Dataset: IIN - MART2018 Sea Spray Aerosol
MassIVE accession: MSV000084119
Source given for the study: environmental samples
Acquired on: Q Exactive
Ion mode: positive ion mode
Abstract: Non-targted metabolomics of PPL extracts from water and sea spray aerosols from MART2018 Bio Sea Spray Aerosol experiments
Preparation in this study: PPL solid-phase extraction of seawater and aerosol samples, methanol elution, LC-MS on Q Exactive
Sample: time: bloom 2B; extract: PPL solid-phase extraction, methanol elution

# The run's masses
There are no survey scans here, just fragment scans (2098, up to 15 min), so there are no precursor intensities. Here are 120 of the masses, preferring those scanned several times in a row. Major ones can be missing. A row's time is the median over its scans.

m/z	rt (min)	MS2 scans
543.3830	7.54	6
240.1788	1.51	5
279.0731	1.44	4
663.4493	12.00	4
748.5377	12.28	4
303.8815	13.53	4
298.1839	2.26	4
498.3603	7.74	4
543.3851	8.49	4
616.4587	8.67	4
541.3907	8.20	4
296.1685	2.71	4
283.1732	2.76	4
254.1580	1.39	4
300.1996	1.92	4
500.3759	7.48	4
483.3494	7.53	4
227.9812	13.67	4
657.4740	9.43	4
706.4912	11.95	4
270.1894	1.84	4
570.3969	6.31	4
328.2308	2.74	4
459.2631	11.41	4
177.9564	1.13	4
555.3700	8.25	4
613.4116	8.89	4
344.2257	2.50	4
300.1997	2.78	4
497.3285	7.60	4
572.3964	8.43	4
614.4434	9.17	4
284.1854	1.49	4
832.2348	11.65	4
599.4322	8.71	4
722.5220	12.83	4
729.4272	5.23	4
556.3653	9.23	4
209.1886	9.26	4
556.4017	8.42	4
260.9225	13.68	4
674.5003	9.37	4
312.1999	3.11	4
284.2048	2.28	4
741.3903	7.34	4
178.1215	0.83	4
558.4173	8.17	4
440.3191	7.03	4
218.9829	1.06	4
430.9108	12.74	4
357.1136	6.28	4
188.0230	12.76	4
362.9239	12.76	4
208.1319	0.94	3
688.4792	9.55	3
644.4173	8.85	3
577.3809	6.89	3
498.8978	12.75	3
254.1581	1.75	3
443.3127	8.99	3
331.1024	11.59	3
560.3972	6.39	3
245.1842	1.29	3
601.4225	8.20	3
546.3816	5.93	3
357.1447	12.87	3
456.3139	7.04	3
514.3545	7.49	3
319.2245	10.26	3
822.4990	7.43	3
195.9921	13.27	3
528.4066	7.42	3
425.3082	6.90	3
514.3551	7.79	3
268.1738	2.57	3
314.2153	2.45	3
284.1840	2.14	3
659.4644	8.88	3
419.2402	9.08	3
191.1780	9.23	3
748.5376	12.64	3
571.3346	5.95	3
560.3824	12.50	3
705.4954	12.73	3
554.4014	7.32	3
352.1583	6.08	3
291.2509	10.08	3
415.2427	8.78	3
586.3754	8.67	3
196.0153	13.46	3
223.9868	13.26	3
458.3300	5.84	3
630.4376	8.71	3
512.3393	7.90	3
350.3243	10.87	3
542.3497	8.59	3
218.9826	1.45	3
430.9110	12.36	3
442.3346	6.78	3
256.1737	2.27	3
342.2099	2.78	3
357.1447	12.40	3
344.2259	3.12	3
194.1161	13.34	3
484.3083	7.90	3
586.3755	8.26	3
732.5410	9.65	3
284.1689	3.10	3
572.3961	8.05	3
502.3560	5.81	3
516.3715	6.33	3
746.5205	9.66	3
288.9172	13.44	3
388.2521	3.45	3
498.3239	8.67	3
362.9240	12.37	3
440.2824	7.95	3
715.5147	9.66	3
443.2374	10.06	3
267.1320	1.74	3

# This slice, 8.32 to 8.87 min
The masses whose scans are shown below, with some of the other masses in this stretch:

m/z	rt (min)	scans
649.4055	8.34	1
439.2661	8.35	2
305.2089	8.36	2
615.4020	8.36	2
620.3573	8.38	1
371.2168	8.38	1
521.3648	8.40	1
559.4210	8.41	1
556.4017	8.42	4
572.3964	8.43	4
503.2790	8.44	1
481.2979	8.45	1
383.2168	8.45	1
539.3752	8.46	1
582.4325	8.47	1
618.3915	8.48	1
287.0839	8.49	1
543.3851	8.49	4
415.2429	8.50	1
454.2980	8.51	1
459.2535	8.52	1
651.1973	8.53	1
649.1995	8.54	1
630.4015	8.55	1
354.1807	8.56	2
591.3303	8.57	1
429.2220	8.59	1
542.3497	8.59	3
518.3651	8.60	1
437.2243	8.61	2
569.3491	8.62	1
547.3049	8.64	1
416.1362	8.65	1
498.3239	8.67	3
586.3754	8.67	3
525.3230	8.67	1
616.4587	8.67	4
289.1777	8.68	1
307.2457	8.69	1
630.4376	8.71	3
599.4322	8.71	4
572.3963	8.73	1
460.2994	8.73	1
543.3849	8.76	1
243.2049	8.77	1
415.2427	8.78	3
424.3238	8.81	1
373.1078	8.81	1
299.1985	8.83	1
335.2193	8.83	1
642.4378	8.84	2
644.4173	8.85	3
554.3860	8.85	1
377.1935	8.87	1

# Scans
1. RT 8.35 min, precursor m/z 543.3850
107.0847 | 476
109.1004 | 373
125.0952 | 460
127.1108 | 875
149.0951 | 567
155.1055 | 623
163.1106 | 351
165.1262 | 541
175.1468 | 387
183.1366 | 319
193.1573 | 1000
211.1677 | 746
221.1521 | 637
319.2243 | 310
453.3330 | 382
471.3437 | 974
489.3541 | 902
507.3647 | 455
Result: Likely formula C30H54O8 ([M+H]+, ion C30H55O8+). Confidence 0.93.
Peaks:
- 107.0847: C8H11+
- 109.1004: C8H13+
- 125.0952: C8H13O+
- 127.1108: C8H15O+
- 149.0951: C10H13O+
- 155.1055: C9H15O2+
- 163.1106: C11H15O+
- 165.1262: C11H17O+
- 175.1468: C13H19+
- 183.1366: C11H19O2+
- 193.1573: C13H21O+
- 211.1677: C13H23O2+
- 221.1521: C14H21O2+
- 453.3330: C30H45O3+
- 471.3437: C30H47O4+
- 489.3541: C30H49O5+ (loss of 3 H2O)
- 507.3647: C30H51O6+ (loss of 2 H2O)

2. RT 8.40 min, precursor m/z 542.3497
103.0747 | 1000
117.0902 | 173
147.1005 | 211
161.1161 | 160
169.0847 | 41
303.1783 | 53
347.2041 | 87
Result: Likely formula C25H48O11 ([M+NH4]+, ion C25H52NO11+). Confidence 0.95.
Peaks:
- 103.0747: C5H11O2+
- 117.0902: C6H13O2+
- 147.1005: C7H15O3+
- 161.1161: C8H17O3+
- 169.0847: C9H13O3+

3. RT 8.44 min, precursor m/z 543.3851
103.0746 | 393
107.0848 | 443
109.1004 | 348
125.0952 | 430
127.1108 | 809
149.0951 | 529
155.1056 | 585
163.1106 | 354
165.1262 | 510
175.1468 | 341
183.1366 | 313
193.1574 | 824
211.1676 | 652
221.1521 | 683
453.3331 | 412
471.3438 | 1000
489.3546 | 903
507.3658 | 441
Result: Likely formula C30H54O8 ([M+H]+, ion C30H55O8+). Confidence 0.93.
Peaks:
- 103.0746: C5H11O2+
- 107.0848: C8H11+
- 109.1004: C8H13+
- 125.0952: C8H13O+
- 127.1108: C8H15O+
- 149.0951: C10H13O+
- 155.1056: C9H15O2+
- 163.1106: C11H15O+
- 165.1262: C11H17O+
- 175.1468: C13H19+
- 183.1366: C11H19O2+
- 193.1574: C13H21O+
- 211.1676: C13H23O2+
- 221.1521: C14H21O2+
- 453.3331: C30H45O3+
- 471.3438: C30H47O4+
- 489.3546: C30H49O5+ (loss of 3 H2O)
- 507.3658: C30H51O6+ (loss of 2 H2O)

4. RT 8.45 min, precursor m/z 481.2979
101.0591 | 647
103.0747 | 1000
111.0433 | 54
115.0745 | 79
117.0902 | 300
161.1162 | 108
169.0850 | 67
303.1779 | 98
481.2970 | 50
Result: Ion formula C23H45O10+; adduct and structure open. Another ion of the same compound would help confirm this. Confidence 0.92.
Peaks:
- 101.0591: C5H9O2+
- 103.0747: C5H11O2+
- 111.0433: C6H7O2+
- 115.0745: C6H11O2+
- 117.0902: C6H13O2+
- 161.1162: C8H17O3+
- 169.0850: C9H13O3+
- 303.1779: C15H27O6+ (loss of C8H18O4)
- 481.2970: C23H45O10+ precursor

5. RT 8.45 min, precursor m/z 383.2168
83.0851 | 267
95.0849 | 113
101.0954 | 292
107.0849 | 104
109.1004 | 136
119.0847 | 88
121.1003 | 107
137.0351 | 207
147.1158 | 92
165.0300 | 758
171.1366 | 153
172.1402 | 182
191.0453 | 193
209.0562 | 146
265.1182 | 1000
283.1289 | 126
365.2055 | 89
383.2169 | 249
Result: Best ion formula, uncertain: C22H32NaO4+. Confidence 0.66.
Peaks:
- 83.0851: C6H11+
- 95.0849: C7H11+
- 101.0954: C6H13O+
- 107.0849: C8H11+
- 109.1004: C8H13+
- 119.0847: C9H11+
- 121.1003: C9H13+
- 147.1158: C11H15+
- 165.0300: C10H6NaO+
- 171.1366: C10H19O2+
- 209.0562: C12H10NaO2+ (loss of C10H22O2)
- 265.1182: C16H18NaO2+ (loss of C6H14O2)
- 283.1289: C16H20NaO3+ (loss of C6H12O)
- 365.2055: C22H30NaO3+ (loss of H2O)
- 383.2169: C22H32NaO4+ precursor
Candidates for C22H32O4 [M+Na]+, with the chance of each:
- 11,17-dihydroxy-6-methylpregn-4-ene-3,20-dione, CC(=O)C1(O)CCC2C3CC(C)C4=CC(=O)CCC4(C)C3C(O)CC21C, p=0.17
- other, p=0.83

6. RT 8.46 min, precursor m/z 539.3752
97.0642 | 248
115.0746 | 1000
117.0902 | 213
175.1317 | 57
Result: Ion formula C27H55O10+; adduct and structure open. Another ion of the same compound would help confirm this. Confidence 0.97.
Peaks:
- 97.0642: C6H9O+
- 115.0746: C6H11O2+
- 117.0902: C6H13O2+
- 175.1317: C9H19O3+

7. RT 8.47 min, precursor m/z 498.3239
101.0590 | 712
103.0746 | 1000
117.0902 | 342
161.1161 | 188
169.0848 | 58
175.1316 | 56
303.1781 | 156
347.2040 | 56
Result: Likely formula C23H44O10 ([M+NH4]+, ion C23H48NO10+). Confidence 0.96.
Peaks:
- 101.0590: C5H9O2+
- 103.0746: C5H11O2+
- 117.0902: C6H13O2+
- 161.1161: C8H17O3+
- 169.0848: C9H13O3+
- 175.1316: C9H19O3+

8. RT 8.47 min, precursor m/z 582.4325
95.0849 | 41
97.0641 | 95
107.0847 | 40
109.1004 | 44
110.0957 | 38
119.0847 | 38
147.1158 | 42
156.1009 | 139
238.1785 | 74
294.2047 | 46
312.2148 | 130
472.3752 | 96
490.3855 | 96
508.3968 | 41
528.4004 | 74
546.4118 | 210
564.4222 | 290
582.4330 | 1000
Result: Ion formula C33H60NO7+; adduct and structure open. Confidence 0.94.
Peaks:
- 95.0849: C7H11+
- 97.0641: C6H9O+
- 107.0847: C8H11+
- 109.1004: C8H13+
- 110.0957: C7H12N+
- 119.0847: C9H11+
- 147.1158: C11H15+
- 156.1009: C8H14NO2+
- 238.1785: C14H24NO2+
- 294.2047: C17H28NO3+
- 312.2148: C17H30NO4+
- 472.3752: C30H50NO3+
- 490.3855: C30H52NO4+ (loss of C3H8O3)
- 508.3968: C30H54NO5+ (loss of C3H6O2)
- 528.4004: C33H54NO4+ (loss of 3 H2O)
- 546.4118: C33H56NO5+ (loss of 2 H2O)
- 564.4222: C33H58NO6+ (loss of H2O)
- 582.4330: C33H60NO7+ precursor

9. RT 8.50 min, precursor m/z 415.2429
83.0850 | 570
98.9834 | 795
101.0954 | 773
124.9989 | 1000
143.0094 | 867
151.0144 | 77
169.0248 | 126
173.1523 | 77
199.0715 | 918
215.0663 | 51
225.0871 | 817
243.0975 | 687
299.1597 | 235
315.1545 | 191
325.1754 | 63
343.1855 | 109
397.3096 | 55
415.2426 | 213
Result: Level 3: C18H39O8P | [M+H]+ | CCCCOCCOP(=O)(OCCOCCCC)OCCOCCC(C)O or isomer.
Peaks:
- 83.0850: C6H11+
- 98.9834: H4O4P+
- 101.0954: C6H13O+
- 124.9989: C2H6O4P+
- 143.0094: C2H8O5P+
- 169.0248: C4H10O5P+
- 199.0715: C6H16O5P+
- 215.0663: C6H16O6P+
- 225.0871: C8H18O5P+ (loss of C10H22O3)
- 243.0975: C8H20O6P+ (loss of C10H20O2)
- 299.1597: C12H28O6P+ (loss of C6H12O2)
- 315.1545: C12H28O7P+ (loss of C6H12O)
- 343.1855: C14H32O7P+ (loss of C4H8O)
- 415.2426: C18H40O8P+ precursor

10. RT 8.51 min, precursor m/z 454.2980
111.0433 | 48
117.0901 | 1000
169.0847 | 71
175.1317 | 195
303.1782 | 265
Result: Likely formula C21H40O9 ([M+NH4]+, ion C21H44NO9+). Confidence 0.98.
Peaks:
- 111.0433: C6H7O2+
- 117.0901: C6H13O2+
- 169.0847: C9H13O3+
- 175.1317: C9H19O3+

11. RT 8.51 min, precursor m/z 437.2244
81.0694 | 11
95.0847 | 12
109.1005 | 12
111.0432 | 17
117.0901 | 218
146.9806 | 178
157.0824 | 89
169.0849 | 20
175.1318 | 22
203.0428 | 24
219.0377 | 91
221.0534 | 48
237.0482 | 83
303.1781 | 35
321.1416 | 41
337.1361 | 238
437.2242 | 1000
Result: Likely formula C18H39O8P ([M+Na]+, ion C18H39NaO8P+). Confidence 0.94.
Peaks:
- 81.0694: C6H9+
- 95.0847: C7H11+
- 109.1005: C8H13+
- 111.0432: C6H7O2+
- 117.0901: C6H13O2+
- 146.9806: C2H5NaO4P+
- 157.0824: C6H14NaO3+
- 169.0849: C9H13O3+
- 175.1318: C9H19O3+
- 203.0428: C6H13NaO4P+
- 219.0377: C6H13NaO5P+
- 221.0534: C6H15NaO5P+
- 237.0482: C6H15NaO6P+
- 321.1416: C12H27NaO6P+ (loss of C6H12O2)
- 337.1361: C12H27NaO7P+ (loss of C6H12O)
- 437.2242: C18H39NaO8P+ precursor
Candidates for C18H39O8P [M+Na]+, with the chance of each:
- bis(2-butoxyethyl) 2-(3-hydroxybutoxy)ethyl phosphate, CCCCOCCOP(=O)(OCCOCCCC)OCCOCCC(C)O, p=0.09
- bis(2-butoxyethyl) 2-(4-hydroxybutoxy)ethyl phosphate, CCCCOCCOP(=O)(OCCOCCCC)OCCOCCCCO, p=0.09
- other, p=0.82

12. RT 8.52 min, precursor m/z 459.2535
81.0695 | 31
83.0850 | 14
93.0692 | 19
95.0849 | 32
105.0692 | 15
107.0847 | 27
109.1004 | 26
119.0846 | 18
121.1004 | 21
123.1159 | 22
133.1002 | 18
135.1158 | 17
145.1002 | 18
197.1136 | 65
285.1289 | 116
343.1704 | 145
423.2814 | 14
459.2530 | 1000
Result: Comes out with scan 10, and the two masses fit one molecule, C21H40O9, as [M+NH4]+ there and [M+Na]+ here. That would make the ion C21H40NaO9+.
Peaks:
- 81.0695: C6H9+
- 83.0850: C6H11+
- 93.0692: C7H9+
- 95.0849: C7H11+
- 105.0692: C8H9+
- 107.0847: C8H11+
- 109.1004: C8H13+
- 119.0846: C9H11+
- 121.1004: C9H13+
- 123.1159: C9H15+
- 133.1002: C10H13+
- 135.1158: C10H15+
- 145.1002: C11H13+
- 197.1136: C9H18NaO3+
- 285.1289: C12H22NaO6+ (loss of C9H18O3)
- 343.1704: C15H28NaO7+ (loss of C6H12O2)
- 459.2530: C21H40NaO9+ precursor

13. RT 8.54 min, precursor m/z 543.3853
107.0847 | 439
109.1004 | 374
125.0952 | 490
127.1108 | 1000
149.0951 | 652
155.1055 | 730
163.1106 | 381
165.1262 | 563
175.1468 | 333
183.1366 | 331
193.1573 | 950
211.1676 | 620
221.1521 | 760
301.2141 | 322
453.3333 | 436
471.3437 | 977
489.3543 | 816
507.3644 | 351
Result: Likely formula C30H54O8 ([M+H]+, ion C30H55O8+). Confidence 0.93.
Peaks:
- 107.0847: C8H11+
- 109.1004: C8H13+
- 125.0952: C8H13O+
- 127.1108: C8H15O+
- 149.0951: C10H13O+
- 155.1055: C9H15O2+
- 163.1106: C11H15O+
- 165.1262: C11H17O+
- 175.1468: C13H19+
- 183.1366: C11H19O2+
- 193.1573: C13H21O+
- 211.1676: C13H23O2+
- 221.1521: C14H21O2+
- 453.3333: C30H45O3+
- 471.3437: C30H47O4+
- 489.3543: C30H49O5+ (loss of 3 H2O)
- 507.3644: C30H51O6+ (loss of 2 H2O)

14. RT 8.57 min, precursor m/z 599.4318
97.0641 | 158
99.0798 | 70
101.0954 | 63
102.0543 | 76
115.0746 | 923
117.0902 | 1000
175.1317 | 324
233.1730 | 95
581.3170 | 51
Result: [M+H]+ of C30H62O11: PPG (10), CC(O)COC(C)COC(C)COC(C)COC(C)COC(C)COC(C)COC(C)COC(C)COC(C)CO, or an isomer much like it. Confidence 0.95.
Peaks:
- 97.0641: C6H9O+
- 99.0798: C6H11O+
- 101.0954: C6H13O+
- 115.0746: C6H11O2+
- 117.0902: C6H13O2+
- 175.1317: C9H19O3+
- 233.1730: C12H25O4+
Candidates for C30H62O11 [M+H]+, with the chance of each:
- PPG (10), CC(O)COC(C)COC(C)COC(C)COC(C)COC(C)COC(C)COC(C)COC(C)COC(C)CO, p=0.50
- CC(O)COC(C)COC(C)COC(C)COC(C)COCC(C)OCC(C)OCC(C)OCC(C)OCC(C)O, p=0.09
- other, p=0.41

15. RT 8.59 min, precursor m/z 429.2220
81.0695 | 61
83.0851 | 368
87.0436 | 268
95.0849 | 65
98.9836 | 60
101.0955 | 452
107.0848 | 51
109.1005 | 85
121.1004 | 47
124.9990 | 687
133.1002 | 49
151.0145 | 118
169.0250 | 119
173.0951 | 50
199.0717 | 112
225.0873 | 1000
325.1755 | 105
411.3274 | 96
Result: [M+H]+ of C18H37O9P; a weak lead is 4-[2-[bis(2-butoxyethoxy)phosphoryloxy]ethoxy]butanoic acid, CCCCOCCOP(=O)(OCCOCCCC)OCCOCCCC(=O)O or something close to it. Confidence 0.51.
Peaks:
- 81.0695: C6H9+
- 83.0851: C6H11+
- 87.0436: C4H7O2+
- 95.0849: C7H11+
- 98.9836: H4O4P+
- 101.0955: C6H13O+
- 107.0848: C8H11+
- 109.1005: C8H13+
- 121.1004: C9H13+
- 124.9990: C2H6O4P+
- 133.1002: C10H13+
- 151.0145: C4H8O4P+
- 169.0250: C4H10O5P+
- 173.0951: C12H13O+
- 199.0717: C6H16O5P+
- 225.0873: C8H18O5P+
- 325.1755: C14H30O6P+ (loss of C4H8O3)
Candidates for C18H37O9P [M+H]+, with the chance of each:
- 4-[2-[bis(2-butoxyethoxy)phosphoryloxy]ethoxy]butanoic acid, CCCCOCCOP(=O)(OCCOCCCC)OCCOCCCC(=O)O, p=0.32
- other, p=0.68

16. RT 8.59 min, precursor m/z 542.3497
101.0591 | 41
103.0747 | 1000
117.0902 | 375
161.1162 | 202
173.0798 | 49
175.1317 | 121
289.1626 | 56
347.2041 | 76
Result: Likely formula C25H48O11 ([M+NH4]+, ion C25H52NO11+). Confidence 0.96.
Peaks:
- 101.0591: C5H9O2+
- 103.0747: C5H11O2+
- 117.0902: C6H13O2+
- 161.1162: C8H17O3+
- 173.0798: C8H13O4+
- 175.1317: C9H19O3+
- 289.1626: C14H25O6+

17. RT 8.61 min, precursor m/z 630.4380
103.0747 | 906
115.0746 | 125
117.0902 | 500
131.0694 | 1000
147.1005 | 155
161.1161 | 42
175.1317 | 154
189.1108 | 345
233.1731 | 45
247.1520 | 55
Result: Likely formula C30H60O12 ([M+NH4]+, ion C30H64NO12+). Confidence 0.93.
Peaks:
- 103.0747: C5H11O2+
- 115.0746: C6H11O2+
- 117.0902: C6H13O2+
- 131.0694: C6H11O3+
- 147.1005: C7H15O3+
- 161.1161: C8H17O3+
- 175.1317: C9H19O3+
- 189.1108: C9H17O4+
- 233.1731: C12H25O4+
- 247.1520: C12H23O5+
Candidates for C30H60O12 [M+NH4]+, with the chance of each:
- CC(O)COC(C)COC(C)COC(C)COC(C)COC(C)COC(C)COC(C)COC(C)COC(C)C(=O)O (in silico), p=0.09
- CC(O)COC(C)COC(C)COC(C)COC(C)COC(C)COC(C)COC(C)COC(C)COCCC(=O)O, p=0.06
- other, p=0.85

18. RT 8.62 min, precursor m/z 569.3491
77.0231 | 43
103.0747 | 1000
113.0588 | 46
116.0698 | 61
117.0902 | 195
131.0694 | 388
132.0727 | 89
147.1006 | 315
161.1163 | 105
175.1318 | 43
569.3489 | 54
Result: Best ion formula, uncertain: C27H53O12+. Another ion of the same compound would help confirm this. Confidence 0.86.
Peaks:
- 77.0231: C2H5O3+
- 103.0747: C5H11O2+
- 113.0588: C6H9O2+
- 117.0902: C6H13O2+
- 131.0694: C6H11O3+
- 147.1006: C7H15O3+
- 161.1163: C8H17O3+
- 175.1318: C9H19O3+
- 569.3489: C27H53O12+ precursor

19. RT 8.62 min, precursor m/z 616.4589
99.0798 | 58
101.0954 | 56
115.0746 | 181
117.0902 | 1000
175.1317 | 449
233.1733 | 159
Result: Elutes with scan 14, and together they fit one molecule, C30H62O11, as [M+H]+ there and [M+NH4]+ here. [M+NH4]+ of C30H62O11: PPG (10), CC(O)COC(C)COC(C)COC(C)COC(C)COC(C)COC(C)COC(C)COC(C)COC(C)CO, or an isomer much like it. Confidence 0.95.
Peaks:
- 99.0798: C6H11O+
- 101.0954: C6H13O+
- 115.0746: C6H11O2+
- 117.0902: C6H13O2+
- 175.1317: C9H19O3+
- 233.1733: C12H25O4+
Candidates for C30H62O11 [M+NH4]+, with the chance of each:
- PPG (10), CC(O)COC(C)COC(C)COC(C)COC(C)COC(C)COC(C)COC(C)COC(C)COC(C)CO, p=0.48
- CC(O)COC(C)COC(C)COC(C)COC(C)COCC(C)OCC(C)OCC(C)OCC(C)OCC(C)O, p=0.10
- other, p=0.42

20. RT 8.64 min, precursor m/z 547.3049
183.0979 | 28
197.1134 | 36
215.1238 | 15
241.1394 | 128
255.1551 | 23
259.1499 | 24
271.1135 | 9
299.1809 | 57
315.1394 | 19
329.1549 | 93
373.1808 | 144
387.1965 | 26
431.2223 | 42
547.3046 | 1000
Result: This mass peaks at the same time as that of scan 2, and the two masses fit one molecule, C25H48O11, as [M+NH4]+ there and [M+Na]+ here. That would make the ion C25H48NaO11+.
Peaks:
- 183.0979: C8H16NaO3+
- 197.1134: C9H18NaO3+
- 215.1238: C9H20NaO4+
- 241.1394: C11H22NaO4+
- 255.1551: C12H24NaO4+
- 259.1499: C11H24NaO5+
- 271.1135: C11H20NaO6+
- 299.1809: C14H28NaO5+
- 315.1394: C13H24NaO7+
- 329.1549: C14H26NaO7+
- 373.1808: C16H30NaO8+ (loss of C9H18O3)
- 387.1965: C17H32NaO8+ (loss of C8H16O3)
- 431.2223: C19H36NaO9+ (loss of C6H12O2)
- 547.3046: C25H48NaO11+ precursor

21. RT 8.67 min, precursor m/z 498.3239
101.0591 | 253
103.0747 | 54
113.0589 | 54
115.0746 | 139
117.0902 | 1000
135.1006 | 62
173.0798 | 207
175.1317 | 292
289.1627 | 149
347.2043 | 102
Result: Likely formula C23H44O10 ([M+NH4]+, ion C23H48NO10+). Confidence 0.92.
Peaks:
- 101.0591: C5H9O2+
- 103.0747: C5H11O2+
- 113.0589: C6H9O2+
- 115.0746: C6H11O2+
- 117.0902: C6H13O2+
- 135.1006: C6H15O3+
- 173.0798: C8H13O4+
- 175.1317: C9H19O3+

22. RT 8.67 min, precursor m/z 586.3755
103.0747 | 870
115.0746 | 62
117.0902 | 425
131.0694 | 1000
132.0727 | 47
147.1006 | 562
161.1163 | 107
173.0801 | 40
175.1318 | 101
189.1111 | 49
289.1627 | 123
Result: Likely formula C27H52O12 ([M+NH4]+, ion C27H56NO12+). Confidence 0.94.
Peaks:
- 103.0747: C5H11O2+
- 115.0746: C6H11O2+
- 117.0902: C6H13O2+
- 131.0694: C6H11O3+
- 147.1006: C7H15O3+
- 161.1163: C8H17O3+
- 173.0801: C8H13O4+
- 175.1318: C9H19O3+
- 189.1111: C9H17O4+
- 289.1627: C14H25O6+

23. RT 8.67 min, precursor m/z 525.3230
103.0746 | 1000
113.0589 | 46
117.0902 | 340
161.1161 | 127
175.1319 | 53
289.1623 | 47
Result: This mass peaks at the same time as that of scan 2, and the two masses fit one molecule, C25H48O11, as [M+NH4]+ there and [M+H]+ here. The ion is then C25H49O11+.
Peaks:
- 103.0746: C5H11O2+
- 113.0589: C6H9O2+
- 117.0902: C6H13O2+
- 161.1161: C8H17O3+
- 175.1319: C9H19O3+
- 289.1623: C14H25O6+

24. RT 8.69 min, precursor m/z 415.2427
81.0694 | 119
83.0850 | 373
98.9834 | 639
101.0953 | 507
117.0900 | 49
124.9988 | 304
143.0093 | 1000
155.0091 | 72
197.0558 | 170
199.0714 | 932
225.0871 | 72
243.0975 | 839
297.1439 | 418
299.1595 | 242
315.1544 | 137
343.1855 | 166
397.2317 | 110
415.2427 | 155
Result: C18H39O8P, [M+H]+: CCCCOCCOP(=O)(OCCOCCCC)OCCOCCC(C)O or an isomer (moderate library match).
Peaks:
- 81.0694: C6H9+
- 83.0850: C6H11+
- 98.9834: H4O4P+
- 101.0953: C6H13O+
- 117.0900: C6H13O2+
- 124.9988: C2H6O4P+
- 143.0093: C2H8O5P+
- 155.0091: C3H8O5P+
- 197.0558: C6H14O5P+
- 199.0714: C6H16O5P+
- 225.0871: C8H18O5P+ (loss of C10H22O3)
- 243.0975: C8H20O6P+ (loss of C10H20O2)
- 297.1439: C12H26O6P+ (loss of C6H14O2)
- 299.1595: C12H28O6P+ (loss of C6H12O2)
- 315.1544: C12H28O7P+ (loss of C6H12O)
- 343.1855: C14H32O7P+ (loss of C4H8O)
- 397.2317: C18H38O7P+ (loss of H2O)
- 415.2427: C18H40O8P+ precursor

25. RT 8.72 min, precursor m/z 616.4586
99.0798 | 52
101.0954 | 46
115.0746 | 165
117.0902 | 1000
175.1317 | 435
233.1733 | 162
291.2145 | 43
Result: Comes out with scan 14, and the two masses fit one molecule, C30H62O11, as [M+H]+ there and [M+NH4]+ here. [M+NH4]+ of C30H62O11: PPG (10), CC(O)COC(C)COC(C)COC(C)COC(C)COC(C)COC(C)COC(C)COC(C)COC(C)CO, or an isomer much like it. Confidence 0.95.
Peaks:
- 99.0798: C6H11O+
- 101.0954: C6H13O+
- 115.0746: C6H11O2+
- 117.0902: C6H13O2+
- 175.1317: C9H19O3+
- 233.1733: C12H25O4+
- 291.2145: C15H31O5+
Candidates for C30H62O11 [M+NH4]+, with the chance of each:
- PPG (10), CC(O)COC(C)COC(C)COC(C)COC(C)COC(C)COC(C)COC(C)COC(C)COC(C)CO, p=0.48
- CC(O)COC(C)COC(C)COC(C)COC(C)COCC(C)OCC(C)OCC(C)OCC(C)OCC(C)O, p=0.10
- other, p=0.42

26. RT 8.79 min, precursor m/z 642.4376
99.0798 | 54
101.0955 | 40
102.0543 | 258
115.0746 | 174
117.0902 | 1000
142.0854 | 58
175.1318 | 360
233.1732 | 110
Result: Tentative formulas, best first: C31H64NO12+ 0.45. By mass alone: 142.0854 C7H12NO2+, 117.0902 C6H13O2+, 115.0746 C6H11O2+, 102.0543 C4H8NO2+, 99.0798 C6H11O+.

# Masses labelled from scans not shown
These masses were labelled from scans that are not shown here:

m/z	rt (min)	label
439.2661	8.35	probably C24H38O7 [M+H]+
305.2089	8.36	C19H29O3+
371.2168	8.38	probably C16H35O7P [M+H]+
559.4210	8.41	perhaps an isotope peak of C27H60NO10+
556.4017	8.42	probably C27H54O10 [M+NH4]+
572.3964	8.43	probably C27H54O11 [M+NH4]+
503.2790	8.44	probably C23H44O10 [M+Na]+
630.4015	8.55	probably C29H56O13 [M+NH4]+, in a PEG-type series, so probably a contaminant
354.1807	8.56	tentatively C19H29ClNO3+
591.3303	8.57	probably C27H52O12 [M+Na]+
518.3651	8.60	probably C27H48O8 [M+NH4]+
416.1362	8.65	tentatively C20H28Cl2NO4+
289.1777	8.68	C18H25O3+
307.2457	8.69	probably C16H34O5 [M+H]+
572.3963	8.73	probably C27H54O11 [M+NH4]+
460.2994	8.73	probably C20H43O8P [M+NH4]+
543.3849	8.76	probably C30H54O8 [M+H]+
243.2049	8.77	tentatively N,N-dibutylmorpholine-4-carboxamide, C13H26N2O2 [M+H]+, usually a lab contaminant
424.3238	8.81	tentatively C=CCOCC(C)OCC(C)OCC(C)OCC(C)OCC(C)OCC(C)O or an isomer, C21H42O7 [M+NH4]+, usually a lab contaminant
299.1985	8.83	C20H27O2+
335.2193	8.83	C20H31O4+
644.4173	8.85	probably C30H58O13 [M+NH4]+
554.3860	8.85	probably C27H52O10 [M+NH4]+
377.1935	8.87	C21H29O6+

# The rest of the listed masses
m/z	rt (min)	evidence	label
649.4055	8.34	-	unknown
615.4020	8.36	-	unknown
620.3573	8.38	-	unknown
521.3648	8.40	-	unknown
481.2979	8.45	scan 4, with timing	probably [M+H]+ of the molecule that gives 503.2790 (C23H44O10)
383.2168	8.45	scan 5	tentatively C22H32NaO4+
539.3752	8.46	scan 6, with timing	probably [M+H]+ of the molecule that gives 556.4017 (C27H54O10)
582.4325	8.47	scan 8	C33H60NO7+
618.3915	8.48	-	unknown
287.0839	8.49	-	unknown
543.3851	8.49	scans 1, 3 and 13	probably C30H54O8 [M+H]+
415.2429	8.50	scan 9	tentatively CCCCOCCOP(=O)(OCCOCCCC)OCCOCCC(C)O or an isomer, C18H39O8P [M+H]+, usually a lab contaminant
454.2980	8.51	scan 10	probably C21H40O9 [M+NH4]+, in a PEG-type series, so probably a contaminant
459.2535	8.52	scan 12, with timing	probably [M+Na]+ of the molecule that gives 454.2980 (C21H40O9), in a PEG-type series, so probably a contaminant
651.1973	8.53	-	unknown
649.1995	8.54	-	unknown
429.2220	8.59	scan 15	tentatively 4-[2-[bis(2-butoxyethoxy)phosphoryloxy]ethoxy]butanoic acid or an isomer, C18H37O9P [M+H]+, usually a lab contaminant
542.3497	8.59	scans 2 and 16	probably C25H48O11 [M+NH4]+, in a PEG-type series, so probably a contaminant
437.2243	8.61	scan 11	probably C18H39O8P [M+Na]+
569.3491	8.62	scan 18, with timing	probably [M+H]+ of the molecule that gives 586.3754 (C27H52O12), in a PEG-type series, so probably a contaminant
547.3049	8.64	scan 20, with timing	probably [M+Na]+ of the molecule that gives 542.3497 (C25H48O11), in a PEG-type series, so probably a contaminant
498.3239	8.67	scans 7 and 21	probably C23H44O10 [M+NH4]+, in a PEG-type series, so probably a contaminant
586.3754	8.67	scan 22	probably C27H52O12 [M+NH4]+, in a PEG-type series, so probably a contaminant
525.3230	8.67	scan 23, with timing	probably [M+H]+ of the molecule that gives 542.3497 (C25H48O11), in a PEG-type series, so probably a contaminant
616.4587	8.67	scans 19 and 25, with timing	probably [M+NH4]+ of the molecule that gives 599.4322 (PPG (10) or an isomer), usually a lab contaminant
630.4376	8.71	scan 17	probably C30H60O12 [M+NH4]+
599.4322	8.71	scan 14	PPG (10) or an isomer, C30H62O11 [M+H]+, usually a lab contaminant
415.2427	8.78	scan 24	tentatively CCCCOCCOP(=O)(OCCOCCCC)OCCOCCC(C)O or an isomer, C18H39O8P [M+H]+, usually a lab contaminant
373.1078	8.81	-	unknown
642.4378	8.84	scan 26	unknown

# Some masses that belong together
- At 8.42 min, 2 masses probably come from one molecule, C27H54O10: 556.4017 [M+NH4]+ and 539.3752 [M+H]+.
- At 8.44 min, 2 masses probably come from one molecule, C23H44O10: 503.2790 [M+Na]+ and 481.2979 [M+H]+.
- At 8.51 min, 2 masses probably come from one molecule, C21H40O9, in a PEG-type series, so probably a contaminant: 454.2980 [M+NH4]+ and 459.2535 [M+Na]+.
- At 8.59 min, 3 masses probably come from one molecule, C25H48O11, in a PEG-type series, so probably a contaminant: 542.3497 [M+NH4]+, 525.3230 [M+H]+ and 547.3049 [M+Na]+.
- At 8.67 min, 2 masses probably come from one molecule, C27H52O12, in a PEG-type series, so probably a contaminant: 586.3754 [M+NH4]+ and 569.3491 [M+H]+.
- At 8.71 min, 2 masses probably come from one molecule, PPG (10) or an isomer (C30H62O11), usually a lab contaminant: 599.4322 [M+H]+ and 616.4587 [M+NH4]+.